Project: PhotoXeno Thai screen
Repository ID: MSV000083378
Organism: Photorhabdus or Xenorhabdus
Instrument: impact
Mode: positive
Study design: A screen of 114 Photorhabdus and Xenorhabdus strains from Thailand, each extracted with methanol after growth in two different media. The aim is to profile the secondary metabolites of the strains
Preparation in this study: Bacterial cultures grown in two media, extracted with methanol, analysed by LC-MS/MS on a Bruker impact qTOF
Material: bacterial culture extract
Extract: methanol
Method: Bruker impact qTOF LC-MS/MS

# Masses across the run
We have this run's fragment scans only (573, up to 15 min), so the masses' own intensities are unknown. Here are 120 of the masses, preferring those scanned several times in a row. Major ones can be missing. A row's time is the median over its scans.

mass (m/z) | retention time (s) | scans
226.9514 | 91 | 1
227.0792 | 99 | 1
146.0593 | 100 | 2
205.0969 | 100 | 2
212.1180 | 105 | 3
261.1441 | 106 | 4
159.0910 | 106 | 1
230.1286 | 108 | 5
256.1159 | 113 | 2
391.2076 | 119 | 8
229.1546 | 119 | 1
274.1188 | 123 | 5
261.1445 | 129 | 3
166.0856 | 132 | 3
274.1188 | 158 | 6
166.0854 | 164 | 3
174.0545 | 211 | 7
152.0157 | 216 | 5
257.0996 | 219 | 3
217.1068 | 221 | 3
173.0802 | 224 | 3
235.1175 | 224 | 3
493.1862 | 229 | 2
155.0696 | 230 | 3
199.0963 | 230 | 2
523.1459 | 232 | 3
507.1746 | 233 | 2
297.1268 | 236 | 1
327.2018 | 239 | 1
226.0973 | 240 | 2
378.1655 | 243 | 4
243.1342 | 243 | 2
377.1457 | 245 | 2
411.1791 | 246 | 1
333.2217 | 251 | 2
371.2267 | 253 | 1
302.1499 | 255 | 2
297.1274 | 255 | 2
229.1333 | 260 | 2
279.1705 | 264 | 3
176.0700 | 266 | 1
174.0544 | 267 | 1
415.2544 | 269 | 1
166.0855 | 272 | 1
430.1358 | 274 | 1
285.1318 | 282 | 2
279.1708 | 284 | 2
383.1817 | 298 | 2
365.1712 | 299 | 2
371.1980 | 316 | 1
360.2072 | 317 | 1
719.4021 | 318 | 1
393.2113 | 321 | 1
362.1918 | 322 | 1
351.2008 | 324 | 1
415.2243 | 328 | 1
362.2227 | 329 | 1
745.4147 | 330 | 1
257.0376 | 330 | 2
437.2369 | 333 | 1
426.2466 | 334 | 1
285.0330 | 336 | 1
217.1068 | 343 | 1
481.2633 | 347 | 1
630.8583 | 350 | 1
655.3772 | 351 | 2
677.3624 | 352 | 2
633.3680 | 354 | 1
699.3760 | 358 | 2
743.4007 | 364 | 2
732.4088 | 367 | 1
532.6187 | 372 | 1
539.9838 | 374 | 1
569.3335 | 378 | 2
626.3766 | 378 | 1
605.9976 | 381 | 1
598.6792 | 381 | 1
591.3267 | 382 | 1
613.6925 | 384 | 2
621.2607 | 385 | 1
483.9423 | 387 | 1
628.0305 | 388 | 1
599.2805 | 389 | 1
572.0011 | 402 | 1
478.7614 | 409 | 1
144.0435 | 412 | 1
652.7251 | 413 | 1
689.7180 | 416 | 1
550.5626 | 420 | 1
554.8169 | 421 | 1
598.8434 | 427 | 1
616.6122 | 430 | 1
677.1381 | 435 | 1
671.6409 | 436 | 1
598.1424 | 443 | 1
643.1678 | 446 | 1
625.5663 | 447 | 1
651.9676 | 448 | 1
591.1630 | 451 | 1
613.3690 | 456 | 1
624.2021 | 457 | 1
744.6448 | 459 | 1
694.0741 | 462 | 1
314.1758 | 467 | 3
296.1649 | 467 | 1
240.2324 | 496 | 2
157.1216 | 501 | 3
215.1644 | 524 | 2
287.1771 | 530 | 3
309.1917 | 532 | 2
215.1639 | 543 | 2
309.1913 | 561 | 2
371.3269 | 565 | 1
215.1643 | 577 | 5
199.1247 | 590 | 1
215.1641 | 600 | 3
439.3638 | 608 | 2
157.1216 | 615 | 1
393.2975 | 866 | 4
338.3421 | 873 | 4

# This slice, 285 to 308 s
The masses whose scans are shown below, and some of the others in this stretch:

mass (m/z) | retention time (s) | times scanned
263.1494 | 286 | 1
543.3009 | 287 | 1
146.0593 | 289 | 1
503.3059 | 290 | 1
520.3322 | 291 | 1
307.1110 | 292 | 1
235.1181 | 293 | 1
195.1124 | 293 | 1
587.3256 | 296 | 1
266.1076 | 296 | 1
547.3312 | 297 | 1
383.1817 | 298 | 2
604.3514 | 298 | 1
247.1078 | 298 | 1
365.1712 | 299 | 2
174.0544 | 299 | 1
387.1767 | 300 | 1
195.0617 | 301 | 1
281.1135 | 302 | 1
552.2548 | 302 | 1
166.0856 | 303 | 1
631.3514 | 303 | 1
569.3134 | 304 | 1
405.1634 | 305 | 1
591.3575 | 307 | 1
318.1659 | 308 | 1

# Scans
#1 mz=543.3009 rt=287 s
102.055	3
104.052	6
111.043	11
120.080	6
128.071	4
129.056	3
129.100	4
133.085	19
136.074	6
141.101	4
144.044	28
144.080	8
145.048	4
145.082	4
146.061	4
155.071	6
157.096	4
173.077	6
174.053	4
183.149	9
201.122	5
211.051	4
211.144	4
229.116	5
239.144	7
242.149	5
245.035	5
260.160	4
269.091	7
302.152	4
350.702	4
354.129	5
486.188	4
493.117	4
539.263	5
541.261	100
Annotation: Tentative composition C24H47O13+. This scan alone may not settle the call. Much of the strong signal is not assigned to this ion.

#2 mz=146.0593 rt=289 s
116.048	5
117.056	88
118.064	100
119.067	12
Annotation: Composition C9H8NO+; not identified further. Estimated probability 1.00.
Annotated peaks: 118.064 = C8H8N+ (loss of CO); 116.048 = C8H6N+ (loss of CH2O)

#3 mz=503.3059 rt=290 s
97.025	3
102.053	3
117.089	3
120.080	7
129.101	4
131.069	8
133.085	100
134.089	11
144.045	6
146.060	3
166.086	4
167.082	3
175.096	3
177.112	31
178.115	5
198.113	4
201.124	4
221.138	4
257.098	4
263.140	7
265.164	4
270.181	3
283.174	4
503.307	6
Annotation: Tentatively undecaethylene glycol, OCCOCCOCCOCCOCCOCCOCCOCCOCCOCCOCCO (C22H46O12, [M+H]+). Estimated probability 0.59. Likely class: Organooxygen compounds.
Structure candidates for C22H46O12 [M+H]+, most likely first: undecaethylene glycol, OCCOCCOCCOCCOCCOCCOCCOCCOCCOCCOCCO (59%); other (41%)
Annotated peaks: 503.307 = C22H47O12+ precursor; 263.140 = C19H19O+

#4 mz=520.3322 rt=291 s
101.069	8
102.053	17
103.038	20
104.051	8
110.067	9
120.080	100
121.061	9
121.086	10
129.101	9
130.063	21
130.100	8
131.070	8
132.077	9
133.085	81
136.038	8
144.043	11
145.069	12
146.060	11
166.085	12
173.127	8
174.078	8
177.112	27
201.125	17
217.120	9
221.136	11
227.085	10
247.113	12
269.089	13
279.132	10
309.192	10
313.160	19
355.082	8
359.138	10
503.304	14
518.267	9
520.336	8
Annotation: Elutes with scan 3, and together they fit one molecule, C22H46O12, as [M+H]+ there and [M+NH4]+ here. So this ion is probably C22H50NO12+.
Annotated peaks: 520.336 = C22H50NO12+ precursor; 503.304 = C22H47O12+ (loss of NH3); 247.113 = C18H15O+; 217.120 = C14H17O2+; 201.125 = C14H17O+; 103.038 = C4H7O3+

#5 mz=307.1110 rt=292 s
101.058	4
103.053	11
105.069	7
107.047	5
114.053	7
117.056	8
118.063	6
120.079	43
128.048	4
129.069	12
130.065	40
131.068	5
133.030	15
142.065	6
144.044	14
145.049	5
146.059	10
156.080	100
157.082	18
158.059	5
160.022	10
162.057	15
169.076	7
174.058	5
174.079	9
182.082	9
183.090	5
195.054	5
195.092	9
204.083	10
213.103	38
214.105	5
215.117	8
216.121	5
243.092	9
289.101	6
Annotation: Reads as calcium adduct ion (CaC17H19N2O+). Estimated probability 0.54.

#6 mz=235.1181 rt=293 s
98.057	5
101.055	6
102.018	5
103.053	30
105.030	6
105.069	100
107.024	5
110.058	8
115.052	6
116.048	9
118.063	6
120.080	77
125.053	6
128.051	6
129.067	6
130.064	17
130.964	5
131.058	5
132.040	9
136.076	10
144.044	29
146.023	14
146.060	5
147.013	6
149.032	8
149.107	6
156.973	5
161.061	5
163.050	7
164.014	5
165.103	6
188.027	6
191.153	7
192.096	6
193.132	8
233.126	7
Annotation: Formula candidates: C11H15N4O2+ 0.52. If C11H15N4O2+: fragment formulas: 165.103 C9H13N2O+, 163.050 C8H7N2O2+, 149.107 C9H13N2+, 149.032 C7H5N2O2+, 146.060 C9H8NO+, 144.044 C9H6NO+, 136.076 C8H10NO+, 130.064 C9H8N+, 129.067 C5H9N2O2+, 120.080 C8H10N+, 118.063 C8H8N+, 116.048 C8H6N+, 115.052 C9H7+, 110.058 C6H8NO+, 107.024 C5H3N2O+, 105.069 C8H9+, 103.053 C8H7+.

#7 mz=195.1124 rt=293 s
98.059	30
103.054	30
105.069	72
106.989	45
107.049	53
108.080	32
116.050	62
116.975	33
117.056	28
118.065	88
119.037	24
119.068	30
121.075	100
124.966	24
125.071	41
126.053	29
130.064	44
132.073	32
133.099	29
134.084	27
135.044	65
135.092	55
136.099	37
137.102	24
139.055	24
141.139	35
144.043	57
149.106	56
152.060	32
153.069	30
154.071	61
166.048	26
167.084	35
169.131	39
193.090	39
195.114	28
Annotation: Tentative composition C10H15N2O2+. Estimated probability 0.53.
Annotated peaks: 149.106 = C9H13N2+ (loss of CH2O2); 135.092 = C8H11N2+ (loss of C2H4O2); 135.044 = C8H7O2+ (loss of C2H8N2); 130.064 = C9H8N+; 126.053 = C6H8NO2+ (loss of C4H7N); 125.071 = C6H9N2O+ (loss of C4H6O); 121.075 = C7H9N2+ (loss of C3H6O2); 118.065 = C8H8N+ (loss of C2H7NO2); 116.050 = C8H6N+; 108.080 = C7H10N+ (loss of C3H5NO2); 107.049 = C7H7O+ (loss of C3H8N2O); 105.069 = C8H9+ (loss of C2H6N2O2); 103.054 = C8H7+ (loss of C2H8N2O2); 98.059 = C5H8NO+ (loss of C5H7NO)

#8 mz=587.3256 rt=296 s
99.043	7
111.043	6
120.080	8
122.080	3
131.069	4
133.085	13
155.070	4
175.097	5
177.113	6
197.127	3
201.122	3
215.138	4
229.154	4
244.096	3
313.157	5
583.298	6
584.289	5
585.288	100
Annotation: Tentative composition C26H51O14+. This scan alone may not settle the call. Much of the strong signal is not assigned to this ion.

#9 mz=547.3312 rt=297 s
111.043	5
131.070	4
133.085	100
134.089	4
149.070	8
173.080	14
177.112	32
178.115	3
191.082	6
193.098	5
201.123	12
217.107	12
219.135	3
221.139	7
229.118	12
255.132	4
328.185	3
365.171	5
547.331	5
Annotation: Likely dodecaethylene glycol, OCCOCCOCCOCCOCCOCCOCCOCCOCCOCCOCCOCCO (C24H50O13, [M+H]+). Estimated probability 0.82. Likely class: Organooxygen compounds.
Structure candidates for C24H50O13 [M+H]+, most likely first: dodecaethylene glycol, OCCOCCOCCOCCOCCOCCOCCOCCOCCOCCOCCOCCO (82%); other (18%)
Annotated peaks: 547.331 = C24H51O13+ precursor; 217.107 = C10H17O5+; 191.082 = C15H11+; 173.080 = C8H13O4+; 111.043 = C6H7O2+

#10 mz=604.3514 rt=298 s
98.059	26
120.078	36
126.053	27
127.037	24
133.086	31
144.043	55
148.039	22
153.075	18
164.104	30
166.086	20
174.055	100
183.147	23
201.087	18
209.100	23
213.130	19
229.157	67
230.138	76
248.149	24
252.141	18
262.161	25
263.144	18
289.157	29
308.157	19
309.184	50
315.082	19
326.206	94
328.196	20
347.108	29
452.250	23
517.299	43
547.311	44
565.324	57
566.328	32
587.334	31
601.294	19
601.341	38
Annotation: Formula candidates: C30H56NO7P2+ 0.16.

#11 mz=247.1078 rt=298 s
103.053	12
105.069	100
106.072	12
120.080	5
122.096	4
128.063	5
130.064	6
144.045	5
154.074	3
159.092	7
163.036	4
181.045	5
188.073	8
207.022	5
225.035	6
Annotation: Tentative composition C13H15N2O3+. This scan alone may not settle the call. Estimated probability 0.73.
Annotated peaks: 163.036 = C9H7O3+ (loss of C4H8N2); 159.092 = C10H11N2+ (loss of C3H4O3); 144.045 = C9H6NO+ (loss of C4H9NO2); 130.064 = C9H8N+ (loss of C4H7NO3); 120.080 = C8H10N+ (loss of C5H5NO3); 105.069 = C8H9+ (loss of C5H6N2O3); 103.053 = C8H7+ (loss of C5H8N2O3)

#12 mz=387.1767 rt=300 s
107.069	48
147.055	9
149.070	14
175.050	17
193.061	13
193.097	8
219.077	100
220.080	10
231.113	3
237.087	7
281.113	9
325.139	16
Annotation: Tentative composition C17H27N2O8+. Estimated probability 0.83.
Annotated peaks: 325.139 = C15H21N2O6+ (loss of C2H6O2); 281.113 = C13H17N2O5+ (loss of C4H10O3); 193.097 = C10H13N2O2+ (loss of C7H14O6); 193.061 = C9H9N2O3+ (loss of C8H18O5); 175.050 = C9H7N2O2+; 149.070 = C8H9N2O+; 147.055 = C8H7N2O+; 107.069 = C4H11O3+

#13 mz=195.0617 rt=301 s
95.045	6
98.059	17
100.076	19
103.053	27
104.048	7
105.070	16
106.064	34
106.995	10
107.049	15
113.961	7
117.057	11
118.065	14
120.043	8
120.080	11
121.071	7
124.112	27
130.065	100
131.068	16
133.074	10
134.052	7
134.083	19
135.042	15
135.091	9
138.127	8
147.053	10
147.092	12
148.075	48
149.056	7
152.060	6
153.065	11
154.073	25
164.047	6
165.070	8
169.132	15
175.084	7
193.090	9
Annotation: Precursor loses C2H4O2 to 135.042.

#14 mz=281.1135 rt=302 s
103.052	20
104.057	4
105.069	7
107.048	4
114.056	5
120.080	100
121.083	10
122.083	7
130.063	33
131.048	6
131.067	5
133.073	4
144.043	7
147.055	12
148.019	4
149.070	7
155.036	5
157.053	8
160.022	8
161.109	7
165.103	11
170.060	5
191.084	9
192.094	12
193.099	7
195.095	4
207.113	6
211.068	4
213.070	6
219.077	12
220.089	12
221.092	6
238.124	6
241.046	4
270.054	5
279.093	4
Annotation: Tentative composition C13H17N2O5+. Estimated probability 0.58.
Structure candidates for C13H16N2O5 [M+H]+, most likely first: H-phe-asp-oh, NC(Cc1ccccc1)C(=O)NC(CC(=O)O)C(=O)O (7%); Asp-Phe, NC(CC(=O)O)C(=O)NC(Cc1ccccc1)C(=O)O (4%); other (89%)
Annotated peaks: 219.077 = C11H11N2O3+ (loss of C2H6O2); 211.068 = C9H11N2O4+ (loss of C4H6O); 207.113 = C11H15N2O2+ (loss of C2H2O3); 170.060 = C11H8NO+; 165.103 = C9H13N2O+ (loss of C4H4O4); 160.022 = C5H6NO5+ (loss of C8H11N); 149.070 = C8H9N2O+ (loss of C5H8O4); 147.055 = C8H7N2O+ (loss of C5H10O4); 144.043 = C9H6NO+ (loss of C4H11NO4); 131.048 = C9H7O+ (loss of C4H10N2O4); 130.063 = C9H8N+ (loss of C4H9NO5); 120.080 = C8H10N+ (loss of C5H7NO5); 114.056 = C5H8NO2+ (loss of C8H9NO3); 107.048 = C7H7O+ (loss of C6H10N2O4); 105.069 = C8H9+ (loss of C5H8N2O5); 103.052 = C8H7+ (loss of C5H10N2O5)

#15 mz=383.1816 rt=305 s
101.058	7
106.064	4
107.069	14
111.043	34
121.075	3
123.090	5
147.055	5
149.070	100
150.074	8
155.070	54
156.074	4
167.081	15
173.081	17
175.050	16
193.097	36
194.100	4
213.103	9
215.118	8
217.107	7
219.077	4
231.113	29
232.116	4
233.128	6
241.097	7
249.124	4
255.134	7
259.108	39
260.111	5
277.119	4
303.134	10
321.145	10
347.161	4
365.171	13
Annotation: Tentative composition C18H27N2O7+. This scan alone may not settle the call. Estimated probability 0.70.
Annotated peaks: 365.171 = C18H25N2O6+ (loss of H2O); 321.145 = C16H21N2O5+ (loss of C2H6O2); 303.134 = C16H19N2O4+; 277.119 = C14H17N2O4+ (loss of C4H10O3); 249.124 = C13H17N2O3+ (loss of C5H10O4); 233.128 = C13H17N2O2+ (loss of C5H10O5); 231.113 = C13H15N2O2+ (loss of C5H12O5); 217.107 = C10H17O5+ (loss of C8H10N2O2); 215.118 = C13H15N2O+ (loss of C5H12O6); 193.097 = C10H13N2O2+ (loss of C8H14O5); 175.050 = C9H7N2O2+; 173.081 = C8H13O4+; 167.081 = C8H11N2O2+; 155.070 = C8H11O3+; 149.070 = C8H9N2O+; 147.055 = C8H7N2O+; 123.090 = C7H11N2+; 111.043 = C6H7O2+; 107.069 = C4H11O3+; 101.058 = C5H9O2+

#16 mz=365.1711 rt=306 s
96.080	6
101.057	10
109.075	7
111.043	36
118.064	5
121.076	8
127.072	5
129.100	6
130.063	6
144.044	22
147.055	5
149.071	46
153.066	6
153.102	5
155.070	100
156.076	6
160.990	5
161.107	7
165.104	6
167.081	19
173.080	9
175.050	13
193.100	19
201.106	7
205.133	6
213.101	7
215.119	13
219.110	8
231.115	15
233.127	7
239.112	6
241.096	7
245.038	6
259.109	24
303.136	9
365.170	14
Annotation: Formula candidates: C15H29N2O6S+ 0.46.

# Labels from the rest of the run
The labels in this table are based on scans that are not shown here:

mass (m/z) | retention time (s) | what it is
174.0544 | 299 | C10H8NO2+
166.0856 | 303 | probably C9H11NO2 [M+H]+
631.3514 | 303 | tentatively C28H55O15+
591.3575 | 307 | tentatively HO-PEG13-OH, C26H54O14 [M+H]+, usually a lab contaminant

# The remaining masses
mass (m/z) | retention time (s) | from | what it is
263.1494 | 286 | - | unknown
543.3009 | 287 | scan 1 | tentatively C24H47O13+ (the spectrum may be mixed)
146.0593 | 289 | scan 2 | C9H8NO+
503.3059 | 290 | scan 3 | tentatively undecaethylene glycol, C22H46O12 [M+H]+, usually a lab contaminant
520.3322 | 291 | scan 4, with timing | probably [M+NH4]+ of the molecule that gives 503.3059 (tentatively undecaethylene glycol), usually a lab contaminant
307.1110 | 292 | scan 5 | probably a calcium adduct ion
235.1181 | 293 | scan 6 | unknown
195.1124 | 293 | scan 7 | tentatively C10H15N2O2+
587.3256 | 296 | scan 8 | tentatively C26H51O14+ (the spectrum may be mixed)
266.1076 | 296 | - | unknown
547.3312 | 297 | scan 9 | likely dodecaethylene glycol, C24H50O13 [M+H]+, usually a lab contaminant
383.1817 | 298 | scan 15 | tentatively C18H27N2O7+
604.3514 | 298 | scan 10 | unknown
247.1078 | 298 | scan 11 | tentatively C13H15N2O3+
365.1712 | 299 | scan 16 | unknown
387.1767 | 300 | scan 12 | tentatively C17H27N2O8+
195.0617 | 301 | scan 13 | unknown
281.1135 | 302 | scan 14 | tentatively C13H17N2O5+
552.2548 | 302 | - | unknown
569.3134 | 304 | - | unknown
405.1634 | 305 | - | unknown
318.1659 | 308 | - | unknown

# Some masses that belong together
- At 290 s, 2 masses probably come from one molecule, tentatively undecaethylene glycol (C22H46O12), usually a lab contaminant: 503.3059 [M+H]+ and 520.3322 [M+NH4]+.